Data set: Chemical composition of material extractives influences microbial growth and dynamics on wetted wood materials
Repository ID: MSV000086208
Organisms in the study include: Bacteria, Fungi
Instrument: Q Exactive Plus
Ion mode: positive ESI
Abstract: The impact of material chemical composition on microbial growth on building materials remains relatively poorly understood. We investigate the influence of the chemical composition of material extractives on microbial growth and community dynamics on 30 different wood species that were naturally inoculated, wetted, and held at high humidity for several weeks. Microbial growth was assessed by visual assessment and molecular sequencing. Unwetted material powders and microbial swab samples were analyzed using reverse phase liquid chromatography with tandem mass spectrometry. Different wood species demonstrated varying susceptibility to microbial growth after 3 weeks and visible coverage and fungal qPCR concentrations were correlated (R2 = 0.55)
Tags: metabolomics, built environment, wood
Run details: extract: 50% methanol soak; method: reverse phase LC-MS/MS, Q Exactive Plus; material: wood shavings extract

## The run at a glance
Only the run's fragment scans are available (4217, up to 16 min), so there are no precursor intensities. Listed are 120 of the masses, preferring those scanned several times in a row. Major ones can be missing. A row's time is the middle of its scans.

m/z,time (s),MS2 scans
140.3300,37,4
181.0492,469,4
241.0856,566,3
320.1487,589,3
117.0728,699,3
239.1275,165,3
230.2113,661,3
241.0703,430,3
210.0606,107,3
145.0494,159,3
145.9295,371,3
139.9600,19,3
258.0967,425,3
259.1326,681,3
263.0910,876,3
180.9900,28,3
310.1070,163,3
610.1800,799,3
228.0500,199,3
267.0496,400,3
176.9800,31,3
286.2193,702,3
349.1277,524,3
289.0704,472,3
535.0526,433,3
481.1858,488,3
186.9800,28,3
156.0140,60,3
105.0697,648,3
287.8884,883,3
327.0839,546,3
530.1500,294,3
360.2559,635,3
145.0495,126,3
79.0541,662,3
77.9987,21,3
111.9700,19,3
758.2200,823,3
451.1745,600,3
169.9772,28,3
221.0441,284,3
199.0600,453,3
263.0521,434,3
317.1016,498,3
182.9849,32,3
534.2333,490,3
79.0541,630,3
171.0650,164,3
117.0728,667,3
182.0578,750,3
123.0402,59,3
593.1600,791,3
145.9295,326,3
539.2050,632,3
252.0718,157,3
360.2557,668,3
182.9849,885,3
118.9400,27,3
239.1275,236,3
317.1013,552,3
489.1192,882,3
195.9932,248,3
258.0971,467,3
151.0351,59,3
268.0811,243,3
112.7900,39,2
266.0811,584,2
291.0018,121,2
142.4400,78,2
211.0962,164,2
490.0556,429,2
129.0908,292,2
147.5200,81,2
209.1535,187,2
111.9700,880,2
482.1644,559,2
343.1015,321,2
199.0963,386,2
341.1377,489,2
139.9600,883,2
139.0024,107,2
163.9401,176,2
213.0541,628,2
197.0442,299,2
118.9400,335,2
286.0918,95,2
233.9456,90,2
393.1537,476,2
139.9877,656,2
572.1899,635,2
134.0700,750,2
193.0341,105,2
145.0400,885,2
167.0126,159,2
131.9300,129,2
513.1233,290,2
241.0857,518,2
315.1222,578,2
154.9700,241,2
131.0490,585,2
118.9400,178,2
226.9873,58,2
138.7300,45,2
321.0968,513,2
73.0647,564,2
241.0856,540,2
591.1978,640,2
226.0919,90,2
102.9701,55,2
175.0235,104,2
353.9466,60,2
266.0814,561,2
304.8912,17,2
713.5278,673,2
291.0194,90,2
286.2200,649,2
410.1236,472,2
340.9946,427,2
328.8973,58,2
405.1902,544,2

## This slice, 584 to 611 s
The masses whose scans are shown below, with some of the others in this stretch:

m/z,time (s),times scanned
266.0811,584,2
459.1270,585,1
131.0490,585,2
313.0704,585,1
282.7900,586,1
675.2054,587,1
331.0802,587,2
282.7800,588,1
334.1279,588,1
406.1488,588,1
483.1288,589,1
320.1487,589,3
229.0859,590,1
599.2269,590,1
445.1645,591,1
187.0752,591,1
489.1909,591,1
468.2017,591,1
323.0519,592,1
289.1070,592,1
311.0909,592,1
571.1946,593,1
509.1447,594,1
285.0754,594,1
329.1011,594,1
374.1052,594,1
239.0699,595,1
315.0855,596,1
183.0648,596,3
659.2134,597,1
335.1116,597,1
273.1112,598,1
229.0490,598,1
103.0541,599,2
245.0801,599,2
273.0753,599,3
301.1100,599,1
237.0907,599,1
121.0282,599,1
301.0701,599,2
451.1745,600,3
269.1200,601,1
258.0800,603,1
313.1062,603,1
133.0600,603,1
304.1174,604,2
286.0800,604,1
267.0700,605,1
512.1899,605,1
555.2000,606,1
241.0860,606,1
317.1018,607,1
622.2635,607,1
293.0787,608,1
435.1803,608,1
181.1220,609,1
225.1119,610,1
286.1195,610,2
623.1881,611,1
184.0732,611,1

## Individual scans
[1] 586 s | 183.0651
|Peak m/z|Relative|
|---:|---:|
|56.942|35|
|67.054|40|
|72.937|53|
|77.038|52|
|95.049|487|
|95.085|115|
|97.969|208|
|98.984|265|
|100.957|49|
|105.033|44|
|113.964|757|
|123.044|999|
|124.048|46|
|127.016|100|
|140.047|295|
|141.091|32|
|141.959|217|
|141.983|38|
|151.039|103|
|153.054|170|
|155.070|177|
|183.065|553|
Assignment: C9H11O4+; most likely C9H10O4 as [M+H]+. No structure assigned.
Candidates for C9H10O4 [M+H]+, with the chance of each: Syringaldehyde, COc1cc(C=O)cc(OC)c1O, p=0.32; not listed, p=0.68
Peaks: 67.054 = C5H7+ (loss of C4H4O4); 77.038 = C6H5+ (loss of C3H6O4); 95.049 = C6H7O+ (loss of C3H4O3); 95.085 = C7H11+ (loss of C2O4); 105.033 = C7H5O+ (loss of C2H6O3); 123.044 = C7H7O2+ (loss of C2H4O2); 151.039 = C8H7O3+ (loss of CH4O); 153.054 = C8H9O3+ (loss of CH2O); 155.070 = C8H11O3+ (loss of CO); 183.065 = precursor

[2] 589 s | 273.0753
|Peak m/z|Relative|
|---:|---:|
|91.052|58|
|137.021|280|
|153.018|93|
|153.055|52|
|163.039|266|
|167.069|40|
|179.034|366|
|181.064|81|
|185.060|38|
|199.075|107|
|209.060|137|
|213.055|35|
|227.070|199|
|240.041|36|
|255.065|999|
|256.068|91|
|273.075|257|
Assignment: C15H13O5+; most likely C15H12O5 as [M+H]+. No structure assigned.
Peaks: 137.021 = C7H5O3+ (loss of C8H8O2); 153.018 = C7H5O4+ (loss of C8H8O); 153.055 = C8H9O3+ (loss of C7H4O2); 163.039 = C9H7O3+ (loss of C6H6O2); 179.034 = C9H7O4+ (loss of C6H6O); 181.064 = C13H9O+ (loss of C2H4O4); 199.075 = C13H11O2+ (loss of C2H2O3); 209.060 = C14H9O2+ (loss of CH2O2 + H2O); 227.070 = C14H11O3+ (loss of CH2O2); 255.065 = C15H11O4+ (loss of H2O); 273.075 = precursor

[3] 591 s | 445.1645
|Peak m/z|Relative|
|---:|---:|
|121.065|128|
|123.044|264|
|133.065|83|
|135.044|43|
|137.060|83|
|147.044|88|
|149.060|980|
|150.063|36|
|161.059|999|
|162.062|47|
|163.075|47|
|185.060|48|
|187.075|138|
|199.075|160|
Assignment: Tentative composition C27H25O6+.
Candidates for C27H24O6 [M+H]+, with the chance of each: c1c2c(cc3c1OCO3)CCc1cc3c(cc1CCc1cc4c(cc1CC2)OCO4)OCO3, p=0.13; not listed, p=0.87
Peaks: 121.065 = C8H9O+; 123.044 = C7H7O2+; 133.065 = C9H9O+; 135.044 = C8H7O2+; 137.060 = C8H9O2+; 147.044 = C9H7O2+; 149.060 = C9H9O2+; 161.059 = C10H9O2+; 163.075 = C10H11O2+; 185.060 = C12H9O2+; 187.075 = C12H11O2+; 199.075 = C13H11O2+

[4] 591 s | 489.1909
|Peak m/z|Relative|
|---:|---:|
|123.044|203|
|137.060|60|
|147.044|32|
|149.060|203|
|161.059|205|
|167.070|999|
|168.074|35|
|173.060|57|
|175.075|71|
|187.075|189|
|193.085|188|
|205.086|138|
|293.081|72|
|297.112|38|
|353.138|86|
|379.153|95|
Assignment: Tentative composition C29H29O7+. This scan alone may not settle the call.
Peaks: 123.044 = C7H7O2+; 137.060 = C8H9O2+; 149.060 = C9H9O2+; 161.059 = C10H9O2+; 167.070 = C9H11O3+; 173.060 = C11H9O2+; 175.075 = C11H11O2+; 187.075 = C12H11O2+; 193.085 = C11H13O3+; 205.086 = C12H13O3+; 293.081 = C18H13O4+ (loss of C11H16O3); 353.138 = C21H21O5+ (loss of C8H8O2); 379.153 = C23H23O5+ (loss of C6H6O2)

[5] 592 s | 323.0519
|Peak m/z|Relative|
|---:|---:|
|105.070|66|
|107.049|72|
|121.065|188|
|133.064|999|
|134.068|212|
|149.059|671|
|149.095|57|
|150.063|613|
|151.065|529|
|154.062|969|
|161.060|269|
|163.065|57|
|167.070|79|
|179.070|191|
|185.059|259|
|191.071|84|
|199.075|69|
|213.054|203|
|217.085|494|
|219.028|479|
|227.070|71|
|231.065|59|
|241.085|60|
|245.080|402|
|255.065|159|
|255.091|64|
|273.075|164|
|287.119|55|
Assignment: Tentative composition C16H12NaO6+. This ion alone may not settle the call.

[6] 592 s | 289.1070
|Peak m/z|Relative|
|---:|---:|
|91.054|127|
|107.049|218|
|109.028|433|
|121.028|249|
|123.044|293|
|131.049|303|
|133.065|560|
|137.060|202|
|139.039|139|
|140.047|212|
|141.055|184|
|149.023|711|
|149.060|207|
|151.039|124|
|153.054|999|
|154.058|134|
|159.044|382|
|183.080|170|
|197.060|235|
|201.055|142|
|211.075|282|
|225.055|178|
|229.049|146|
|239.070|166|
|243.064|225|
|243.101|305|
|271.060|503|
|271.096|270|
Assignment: The ion is C16H17O5+.
Peaks: 91.054 = C7H7+ (loss of C9H10O5); 107.049 = C7H7O+ (loss of C9H10O4); 109.028 = C6H5O2+ (loss of C10H12O3); 121.028 = C7H5O2+ (loss of C9H12O3); 123.044 = C7H7O2+ (loss of C9H10O3); 131.049 = C9H7O+ (loss of C7H10O4); 133.065 = C9H9O+ (loss of C7H8O4); 137.060 = C8H9O2+ (loss of C8H8O3); 139.039 = C7H7O3+ (loss of C9H10O2); 141.055 = C7H9O3+ (loss of C9H8O2); 149.023 = C8H5O3+ (loss of C8H12O2); 149.060 = C9H9O2+ (loss of C7H8O3); 151.039 = C8H7O3+ (loss of C8H10O2); 153.054 = C8H9O3+ (loss of C8H8O2); 159.044 = C10H7O2+ (loss of C6H10O3); 183.080 = C13H11O+ (loss of C3H6O4); 197.060 = C13H9O2+ (loss of C3H8O3); 201.055 = C12H9O3+ (loss of C4H8O2); 211.075 = C14H11O2+ (loss of C2H6O3); 225.055 = C14H9O3+; 229.049 = C13H9O4+ (loss of C3H8O); 239.070 = C15H11O3+; 243.064 = C14H11O4+ (loss of C2H6O); 243.101 = C15H15O3+ (loss of CH2O2); 271.096 = C16H15O4+ (loss of H2O)

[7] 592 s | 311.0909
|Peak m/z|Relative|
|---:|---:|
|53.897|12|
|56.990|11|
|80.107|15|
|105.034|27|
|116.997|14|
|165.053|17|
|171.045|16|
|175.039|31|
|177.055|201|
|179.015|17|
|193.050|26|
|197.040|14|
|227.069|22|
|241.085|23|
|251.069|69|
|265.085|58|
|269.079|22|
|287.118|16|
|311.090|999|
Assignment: The ion is C16H16NaO5+. This ion alone may not settle the call.
Peaks: 105.034 = C7H5O+; 171.045 = C11H7O2+ (loss of C5H9NaO3); 175.039 = C10H7O3+ (loss of C6H9NaO2); 177.055 = C10H9O3+ (loss of C6H7NaO2); 193.050 = C10H9O4+ (loss of C6H7NaO); 197.040 = C7H10NaO5+ (loss of C9H6); 265.085 = C15H14NaO3+ (loss of CH2O2); 269.079 = C14H14NaO4+ (loss of C2H2O); 311.090 = precursor

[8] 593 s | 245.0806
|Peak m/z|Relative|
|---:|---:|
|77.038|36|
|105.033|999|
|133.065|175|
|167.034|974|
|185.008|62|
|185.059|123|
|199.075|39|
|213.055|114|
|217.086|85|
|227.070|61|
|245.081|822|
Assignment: The ion is C14H13O4+.
Peaks: 105.033 = C7H5O+ (loss of C7H8O3); 133.065 = C9H9O+ (loss of C5H4O3); 167.034 = C8H7O4+ (loss of C6H6); 185.059 = C12H9O2+ (loss of C2H4O2); 213.055 = C13H9O3+ (loss of CH4O); 217.086 = C13H13O3+ (loss of CO); 227.070 = C14H11O3+ (loss of H2O); 245.081 = precursor

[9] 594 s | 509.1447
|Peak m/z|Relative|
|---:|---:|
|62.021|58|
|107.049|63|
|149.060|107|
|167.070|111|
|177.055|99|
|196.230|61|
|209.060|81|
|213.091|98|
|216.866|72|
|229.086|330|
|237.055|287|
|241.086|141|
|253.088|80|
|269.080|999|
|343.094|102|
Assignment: Tentative composition C27H25O10+. This scan alone may not settle the call.
Peaks: 107.049 = C7H7O+; 149.060 = C9H9O2+; 167.070 = C9H11O3+; 177.055 = C10H9O3+; 209.060 = C14H9O2+; 213.091 = C14H13O2+; 229.086 = C14H13O3+; 237.055 = C15H9O3+; 241.086 = C15H13O3+; 253.088 = C16H13O3+; 269.080 = C16H13O4+; 343.094 = C22H15O4+ (loss of C5H10O6)

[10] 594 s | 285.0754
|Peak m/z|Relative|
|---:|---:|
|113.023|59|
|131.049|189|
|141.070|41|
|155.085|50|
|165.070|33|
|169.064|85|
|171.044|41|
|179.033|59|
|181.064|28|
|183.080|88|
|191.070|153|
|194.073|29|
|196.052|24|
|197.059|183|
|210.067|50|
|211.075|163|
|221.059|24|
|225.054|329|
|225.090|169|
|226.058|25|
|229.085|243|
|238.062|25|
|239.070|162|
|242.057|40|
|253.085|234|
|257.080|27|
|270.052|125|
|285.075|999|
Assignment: C16H13O5+; most likely C16H12O5 as [M+H]+. No structure assigned.
Peaks: 113.023 = C5H5O3+ (loss of C11H8O2); 131.049 = C9H7O+ (loss of C7H6O4); 141.070 = C11H9+ (loss of C5H4O5); 155.085 = C12H11+ (loss of C4H2O5); 165.070 = C13H9+ (loss of C3H4O5); 169.064 = C12H9O+ (loss of C4H4O4); 171.044 = C11H7O2+ (loss of C5H6O3); 179.033 = C9H7O4+ (loss of C7H6O); 181.064 = C13H9O+ (loss of C3H4O4); 183.080 = C13H11O+ (loss of C3H2O4); 197.059 = C13H9O2+ (loss of C3H4O3); 211.075 = C14H11O2+ (loss of C2H2O3); 221.059 = C15H9O2+ (loss of CH2O2 + H2O); 225.054 = C14H9O3+ (loss of C2H4O2); 229.085 = C14H13O3+ (loss of C2O2); 239.070 = C15H11O3+ (loss of CH2O2); 257.080 = C15H13O4+ (loss of CO); 285.075 = precursor

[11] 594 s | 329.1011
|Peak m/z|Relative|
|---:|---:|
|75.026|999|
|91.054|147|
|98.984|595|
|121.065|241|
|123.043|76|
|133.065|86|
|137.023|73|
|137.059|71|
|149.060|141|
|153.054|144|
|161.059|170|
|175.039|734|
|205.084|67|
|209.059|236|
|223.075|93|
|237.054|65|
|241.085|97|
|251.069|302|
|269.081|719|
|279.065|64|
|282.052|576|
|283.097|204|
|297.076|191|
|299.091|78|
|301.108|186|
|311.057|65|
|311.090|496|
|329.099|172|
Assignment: Tentative composition C18H17O6+.
Candidates for C18H16O6 [M+H]+, with the chance of each: Frenolicin B, CCCC1OC2CC(=O)OC2C2=C1C(=O)c1c(O)cccc1C2=O, p=0.31; COc1c(C)ccc2c1C(=O)C1=C(C2=O)C(C)OC2CC(=O)OC12, p=0.05; not listed, p=0.64
Peaks: 91.054 = C7H7+; 121.065 = C8H9O+; 123.043 = C7H7O2+; 133.065 = C9H9O+ (loss of C9H8O5); 137.023 = C7H5O3+ (loss of C11H12O3); 137.059 = C8H9O2+ (loss of C10H8O4); 149.060 = C9H9O2+ (loss of C9H8O4); 153.054 = C8H9O3+ (loss of C10H8O3); 161.059 = C10H9O2+ (loss of C8H8O4); 175.039 = C10H7O3+ (loss of C8H10O3); 205.084 = C12H13O3+ (loss of C6H4O3); 209.059 = C14H9O2+ (loss of C4H8O4); 223.075 = C15H11O2+ (loss of C3H6O4); 237.054 = C15H9O3+ (loss of C3H8O3); 241.085 = C15H13O3+ (loss of C3H4O3); 251.069 = C16H11O3+ (loss of C2H6O3); 269.081 = C16H13O4+ (loss of C2H4O2); 279.065 = C17H11O4+; 283.097 = C17H15O4+ (loss of CH2O2); 297.076 = C17H13O5+ (loss of CH4O); 299.091 = C17H15O5+ (loss of CH2O); 301.108 = C17H17O5+ (loss of CO); 311.090 = C18H15O5+ (loss of H2O); 329.099 = precursor

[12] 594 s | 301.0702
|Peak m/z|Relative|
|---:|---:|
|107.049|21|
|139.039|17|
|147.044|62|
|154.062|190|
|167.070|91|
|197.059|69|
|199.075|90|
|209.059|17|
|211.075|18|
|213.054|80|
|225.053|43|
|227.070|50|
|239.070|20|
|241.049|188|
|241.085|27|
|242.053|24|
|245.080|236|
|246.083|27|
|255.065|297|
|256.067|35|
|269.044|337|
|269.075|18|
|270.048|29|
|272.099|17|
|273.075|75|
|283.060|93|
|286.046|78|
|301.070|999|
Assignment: The ion is C16H13O6+.
Peaks: 107.049 = C7H7O+ (loss of C9H6O5); 139.039 = C7H7O3+ (loss of C9H6O3); 147.044 = C9H7O2+ (loss of C7H6O4); 197.059 = C13H9O2+ (loss of C3H4O4); 199.075 = C13H11O2+ (loss of C3H2O4); 209.059 = C14H9O2+ (loss of C2H4O4); 211.075 = C14H11O2+ (loss of C2H2O4); 213.054 = C13H9O3+ (loss of C3H4O3); 225.053 = C14H9O3+ (loss of C2H4O3); 227.070 = C14H11O3+ (loss of C2H2O3); 239.070 = C15H11O3+ (loss of CH2O3); 241.049 = C14H9O4+ (loss of C2H4O2); 245.080 = C14H13O4+ (loss of C2O2); 255.065 = C15H11O4+ (loss of CH2O2); 269.044 = C15H9O5+ (loss of CH4O); 273.075 = C15H13O5+ (loss of CO); 283.060 = C16H11O5+ (loss of H2O); 301.070 = precursor

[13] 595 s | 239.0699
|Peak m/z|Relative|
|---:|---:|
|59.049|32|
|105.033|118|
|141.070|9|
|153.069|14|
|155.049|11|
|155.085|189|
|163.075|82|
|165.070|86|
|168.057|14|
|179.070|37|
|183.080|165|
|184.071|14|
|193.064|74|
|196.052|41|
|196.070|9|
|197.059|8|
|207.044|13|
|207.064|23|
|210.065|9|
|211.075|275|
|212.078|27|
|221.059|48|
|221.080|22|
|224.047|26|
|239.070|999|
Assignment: The ion is C15H11O3+.
Candidates for C15H10O3 [M+H]+, with the chance of each: 1-Hydroxy-2-methylanthraquinone, Cc1ccc2c(c1O)C(=O)c1ccccc1C2=O, p=0.04; Pachybasin, Cc1cc(O)c2c(c1)C(=O)c1ccccc1C2=O, p=0.03; O=C1C2=C(C(=O)c3ccccc31)C1CC=CC1O2, p=0.03; not listed, p=0.90
Peaks: 105.033 = C7H5O+ (loss of C8H6O2); 153.069 = C12H9+ (loss of C3H2O3); 155.085 = C12H11+ (loss of C3O3); 165.070 = C13H9+ (loss of C2H2O3); 183.080 = C13H11O+ (loss of C2O2); 193.064 = C14H9O+ (loss of CH2O2); 211.075 = C14H11O2+ (loss of CO); 221.059 = C15H9O2+ (loss of H2O); 239.070 = precursor

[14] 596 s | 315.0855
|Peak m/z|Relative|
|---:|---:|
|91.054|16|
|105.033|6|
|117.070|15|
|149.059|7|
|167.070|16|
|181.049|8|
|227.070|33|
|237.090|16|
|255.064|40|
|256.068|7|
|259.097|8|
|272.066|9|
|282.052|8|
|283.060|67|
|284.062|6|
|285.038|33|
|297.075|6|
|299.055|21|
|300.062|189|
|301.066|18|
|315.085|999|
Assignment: C17H15O6+; most likely C17H14O6 as [M+H]+. No structure assigned. Likely class: Isoflavonoids.
Candidates for C17H14O6 [M+H]+, with the chance of each: 7,3'-Di-O-methylorobol, COc1cc(O)c2c(=O)c(-c3ccc(O)c(OC)c3)coc2c1, p=0.21; Odoratin, COc1ccc(-c2coc3cc(O)c(OC)cc3c2=O)cc1O, p=0.08; not listed, p=0.71
Peaks: 91.054 = C7H7+; 117.070 = C9H9+ (loss of C8H6O6); 167.070 = C9H11O3+ (loss of C8H4O3); 181.049 = C9H9O4+ (loss of C8H6O2); 227.070 = C14H11O3+ (loss of C3H4O3); 237.090 = C16H13O2+ (loss of CH2O4); 255.064 = C15H11O4+ (loss of C2H4O2); 259.097 = C15H15O4+ (loss of C2O2); 283.060 = C16H11O5+ (loss of CH4O); 285.038 = C15H9O6+ (loss of C2H6); 299.055 = C16H11O6+ (loss of CH4); 315.085 = precursor

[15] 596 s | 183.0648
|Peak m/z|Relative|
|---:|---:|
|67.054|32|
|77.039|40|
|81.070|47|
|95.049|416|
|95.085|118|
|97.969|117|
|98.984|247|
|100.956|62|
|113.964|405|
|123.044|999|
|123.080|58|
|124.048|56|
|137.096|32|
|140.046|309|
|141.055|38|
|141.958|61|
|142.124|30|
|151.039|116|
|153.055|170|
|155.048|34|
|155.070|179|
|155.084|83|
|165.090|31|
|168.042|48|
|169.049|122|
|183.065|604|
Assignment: C9H11O4+; most likely C9H10O4 as [M+H]+. No structure assigned.
Candidates for C9H10O4 [M+H]+, with the chance of each: Syringaldehyde, COc1cc(C=O)cc(OC)c1O, p=0.31; not listed, p=0.69
Peaks: 77.039 = C6H5+ (loss of C3H6O4); 81.070 = C6H9+ (loss of C3H2O4); 95.049 = C6H7O+ (loss of C3H4O3); 95.085 = C7H11+ (loss of C2O4); 123.044 = C7H7O2+ (loss of C2H4O2); 151.039 = C8H7O3+ (loss of CH4O); 153.055 = C8H9O3+ (loss of CH2O); 155.070 = C8H11O3+ (loss of CO); 169.049 = C8H9O4+ (loss of CH2); 183.065 = precursor

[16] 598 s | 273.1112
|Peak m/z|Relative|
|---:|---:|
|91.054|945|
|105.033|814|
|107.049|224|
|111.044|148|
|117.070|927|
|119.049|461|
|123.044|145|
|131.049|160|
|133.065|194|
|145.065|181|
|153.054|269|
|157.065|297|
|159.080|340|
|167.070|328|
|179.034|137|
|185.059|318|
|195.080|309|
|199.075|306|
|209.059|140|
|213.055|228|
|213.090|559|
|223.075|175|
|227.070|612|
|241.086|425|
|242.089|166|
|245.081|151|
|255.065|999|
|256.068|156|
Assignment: Tentative composition C16H17O4+. This scan alone may not settle the call.
Peaks: 91.054 = C7H7+ (loss of C9H10O4); 105.033 = C7H5O+ (loss of C9H12O3); 107.049 = C7H7O+ (loss of C9H10O3); 111.044 = C6H7O2+ (loss of C10H10O2); 117.070 = C9H9+ (loss of C7H8O4); 119.049 = C8H7O+ (loss of C8H10O3); 123.044 = C7H7O2+ (loss of C9H10O2); 131.049 = C9H7O+ (loss of C7H10O3); 133.065 = C9H9O+ (loss of C7H8O3); 145.065 = C10H9O+ (loss of C6H8O3); 153.054 = C8H9O3+ (loss of C8H8O); 157.065 = C11H9O+ (loss of C5H8O3); 159.080 = C11H11O+ (loss of C5H6O3); 167.070 = C9H11O3+ (loss of C7H6O); 179.034 = C9H7O4+ (loss of C7H10); 185.059 = C12H9O2+ (loss of C4H8O2); 195.080 = C14H11O+ (loss of C2H6O3); 199.075 = C13H11O2+ (loss of C3H6O2); 209.059 = C14H9O2+; 213.055 = C13H9O3+ (loss of C3H8O); 213.090 = C14H13O2+ (loss of C2H4O2); 223.075 = C15H11O2+; 227.070 = C14H11O3+ (loss of C2H6O); 241.086 = C15H13O3+ (loss of CH4O); 245.081 = C14H13O4+ (loss of C2H4)

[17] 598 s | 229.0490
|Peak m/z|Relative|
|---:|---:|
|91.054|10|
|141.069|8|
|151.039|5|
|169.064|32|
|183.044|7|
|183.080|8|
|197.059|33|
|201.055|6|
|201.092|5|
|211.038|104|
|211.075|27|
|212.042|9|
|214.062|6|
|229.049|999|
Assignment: The ion is C13H9O4+.
Peaks: 141.069 = C11H9+ (loss of C2O4); 183.044 = C12H7O2+ (loss of CH2O2); 201.055 = C12H9O3+ (loss of CO); 211.038 = C13H7O3+ (loss of H2O); 229.049 = precursor

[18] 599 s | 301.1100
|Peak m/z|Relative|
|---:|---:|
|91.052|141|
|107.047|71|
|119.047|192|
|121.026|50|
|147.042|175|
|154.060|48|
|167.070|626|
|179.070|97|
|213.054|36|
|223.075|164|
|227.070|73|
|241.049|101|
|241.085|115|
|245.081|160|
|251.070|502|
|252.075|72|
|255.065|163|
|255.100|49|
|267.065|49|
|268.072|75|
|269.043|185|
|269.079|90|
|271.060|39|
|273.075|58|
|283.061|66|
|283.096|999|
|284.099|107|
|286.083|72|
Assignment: C17H17O5+; most likely C17H16O5 as [M+H]+. No structure assigned.
Peaks: 167.070 = C9H11O3+ (loss of C8H6O2); 179.070 = C10H11O3+ (loss of C7H6O2); 223.075 = C15H11O2+ (loss of C2H6O3); 227.070 = C14H11O3+ (loss of C3H6O2); 241.049 = C14H9O4+ (loss of C3H8O); 241.085 = C15H13O3+ (loss of C2H4O2); 245.081 = C14H13O4+ (loss of C3H4O); 251.070 = C16H11O3+; 255.065 = C15H11O4+ (loss of C2H6O); 255.100 = C16H15O3+ (loss of CH2O2); 267.065 = C16H11O4+; 269.079 = C16H13O4+ (loss of CH4O); 273.075 = C15H13O5+ (loss of C2H4); 283.096 = C17H15O4+ (loss of H2O)

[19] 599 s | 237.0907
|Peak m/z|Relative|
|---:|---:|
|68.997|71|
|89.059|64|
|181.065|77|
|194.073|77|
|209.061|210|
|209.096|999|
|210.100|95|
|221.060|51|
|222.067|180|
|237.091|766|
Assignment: Tentative composition C16H13O2+.
Peaks: 68.997 = C3HO2+ (loss of C13H12); 181.065 = C13H9O+ (loss of C3H4O); 209.061 = C14H9O2+ (loss of C2H4); 209.096 = C15H13O+ (loss of CO); 221.060 = C15H9O2+ (loss of CH4); 237.091 = precursor

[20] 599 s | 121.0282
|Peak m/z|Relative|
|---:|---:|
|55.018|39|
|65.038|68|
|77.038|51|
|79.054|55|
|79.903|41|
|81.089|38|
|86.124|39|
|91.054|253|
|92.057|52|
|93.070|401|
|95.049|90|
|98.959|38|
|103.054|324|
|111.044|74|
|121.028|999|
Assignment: The ion is C7H5O2+. This scan alone may not settle the call.

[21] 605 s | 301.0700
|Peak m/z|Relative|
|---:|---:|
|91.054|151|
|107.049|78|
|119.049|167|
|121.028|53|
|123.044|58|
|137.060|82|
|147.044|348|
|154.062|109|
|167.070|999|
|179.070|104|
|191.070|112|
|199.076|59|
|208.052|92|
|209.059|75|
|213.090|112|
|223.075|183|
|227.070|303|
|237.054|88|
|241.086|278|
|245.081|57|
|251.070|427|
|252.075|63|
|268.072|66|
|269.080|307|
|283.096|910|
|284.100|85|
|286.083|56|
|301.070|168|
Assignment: Tentative composition C16H13O6+.

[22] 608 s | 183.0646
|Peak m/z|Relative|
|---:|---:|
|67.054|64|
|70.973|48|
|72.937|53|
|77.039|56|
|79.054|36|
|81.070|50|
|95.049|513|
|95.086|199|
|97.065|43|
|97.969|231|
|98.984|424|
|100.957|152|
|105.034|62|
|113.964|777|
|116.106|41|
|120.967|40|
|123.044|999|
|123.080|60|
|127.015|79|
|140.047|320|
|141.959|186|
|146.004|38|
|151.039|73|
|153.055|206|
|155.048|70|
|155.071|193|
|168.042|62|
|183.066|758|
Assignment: C9H11O4+; most likely C9H10O4 as [M+H]+. No structure assigned.
Candidates for C9H10O4 [M+H]+, with the chance of each: Syringaldehyde, COc1cc(C=O)cc(OC)c1O, p=0.31; not listed, p=0.69
Peaks: 67.054 = C5H7+ (loss of C4H4O4); 77.039 = C6H5+ (loss of C3H6O4); 81.070 = C6H9+ (loss of C3H2O4); 95.049 = C6H7O+ (loss of C3H4O3); 95.086 = C7H11+ (loss of C2O4); 97.065 = C6H9O+ (loss of C3H2O3); 105.034 = C7H5O+ (loss of C2H6O3); 123.044 = C7H7O2+ (loss of C2H4O2); 151.039 = C8H7O3+ (loss of CH4O); 153.055 = C8H9O3+ (loss of CH2O); 155.071 = C8H11O3+ (loss of CO); 183.066 = precursor

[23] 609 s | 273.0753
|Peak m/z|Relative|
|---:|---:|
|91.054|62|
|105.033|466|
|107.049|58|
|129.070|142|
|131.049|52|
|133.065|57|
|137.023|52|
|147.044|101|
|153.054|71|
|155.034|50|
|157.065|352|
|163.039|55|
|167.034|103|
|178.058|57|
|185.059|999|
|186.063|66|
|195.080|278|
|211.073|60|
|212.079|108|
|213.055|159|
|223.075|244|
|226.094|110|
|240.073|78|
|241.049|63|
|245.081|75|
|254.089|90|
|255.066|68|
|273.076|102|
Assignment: The ion is C15H13O5+.
Candidates for C15H14O6 [M+H-H2O]+, with the chance of each: Plumericin, CC=C1C(=O)OC23C=CC4C(C(=O)OC)=COC(OC12)C43, p=0.29; not listed, p=0.71
Peaks: 91.054 = C7H7+ (loss of C8H6O5); 105.033 = C7H5O+ (loss of C8H8O4); 107.049 = C7H7O+ (loss of C8H6O4); 129.070 = C10H9+ (loss of C5H4O5); 131.049 = C9H7O+ (loss of C6H6O4); 133.065 = C9H9O+ (loss of C6H4O4); 137.023 = C7H5O3+ (loss of C8H8O2); 147.044 = C9H7O2+ (loss of C6H6O3); 153.054 = C8H9O3+ (loss of C7H4O2); 155.034 = C7H7O4+ (loss of C8H6O); 157.065 = C11H9O+ (loss of C4H4O4); 163.039 = C9H7O3+ (loss of C6H6O2); 167.034 = C8H7O4+ (loss of C7H6O); 185.059 = C12H9O2+ (loss of C3H4O3); 195.080 = C14H11O+ (loss of CH2O4); 211.073 = C14H11O2+ (loss of CH2O3); 213.055 = C13H9O3+ (loss of C2H4O2); 241.049 = C14H9O4+ (loss of CH4O); 245.081 = C14H13O4+ (loss of CO); 255.066 = C15H11O4+ (loss of H2O); 273.076 = precursor

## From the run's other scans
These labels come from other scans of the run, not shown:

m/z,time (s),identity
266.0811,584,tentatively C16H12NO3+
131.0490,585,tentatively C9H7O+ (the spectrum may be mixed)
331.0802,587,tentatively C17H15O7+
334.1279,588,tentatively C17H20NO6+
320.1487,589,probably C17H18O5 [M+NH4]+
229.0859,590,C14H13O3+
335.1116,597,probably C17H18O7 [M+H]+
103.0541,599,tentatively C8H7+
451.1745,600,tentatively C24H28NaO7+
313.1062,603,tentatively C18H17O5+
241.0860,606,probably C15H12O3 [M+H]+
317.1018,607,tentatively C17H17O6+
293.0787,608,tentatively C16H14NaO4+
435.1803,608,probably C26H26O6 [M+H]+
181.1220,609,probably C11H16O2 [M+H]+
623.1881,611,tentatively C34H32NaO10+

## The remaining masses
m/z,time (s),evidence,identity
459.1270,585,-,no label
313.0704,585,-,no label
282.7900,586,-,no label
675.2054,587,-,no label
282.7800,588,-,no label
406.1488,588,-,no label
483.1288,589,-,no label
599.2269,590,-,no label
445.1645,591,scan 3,tentatively C27H25O6+
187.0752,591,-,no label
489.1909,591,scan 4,tentatively C29H29O7+
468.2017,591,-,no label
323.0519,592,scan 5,tentatively C16H12NaO6+
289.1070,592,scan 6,C16H17O5+
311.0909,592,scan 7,probably C16H16NaO5+
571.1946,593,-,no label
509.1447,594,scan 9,tentatively C27H25O10+
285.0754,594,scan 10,probably C16H12O5 [M+H]+
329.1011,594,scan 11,tentatively C18H17O6+
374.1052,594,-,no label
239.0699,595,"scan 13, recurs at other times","C15H11O3+ (perhaps background, or a peak's tail)"
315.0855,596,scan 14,probably C17H14O6 [M+H]+
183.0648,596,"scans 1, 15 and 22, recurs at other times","probably C9H10O4 [M+H]+ (perhaps background, or a peak's tail)"
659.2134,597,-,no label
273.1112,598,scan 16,tentatively C16H17O4+
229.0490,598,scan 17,C13H9O4+
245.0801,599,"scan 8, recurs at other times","C14H13O4+ (perhaps background, or a peak's tail)"
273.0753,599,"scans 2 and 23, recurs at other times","probably C15H12O5 [M+H]+ (perhaps background, or a peak's tail)"
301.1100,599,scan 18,probably C17H16O5 [M+H]+
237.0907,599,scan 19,tentatively C16H13O2+
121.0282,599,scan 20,probably C7H5O2+
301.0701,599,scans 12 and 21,C16H13O6+
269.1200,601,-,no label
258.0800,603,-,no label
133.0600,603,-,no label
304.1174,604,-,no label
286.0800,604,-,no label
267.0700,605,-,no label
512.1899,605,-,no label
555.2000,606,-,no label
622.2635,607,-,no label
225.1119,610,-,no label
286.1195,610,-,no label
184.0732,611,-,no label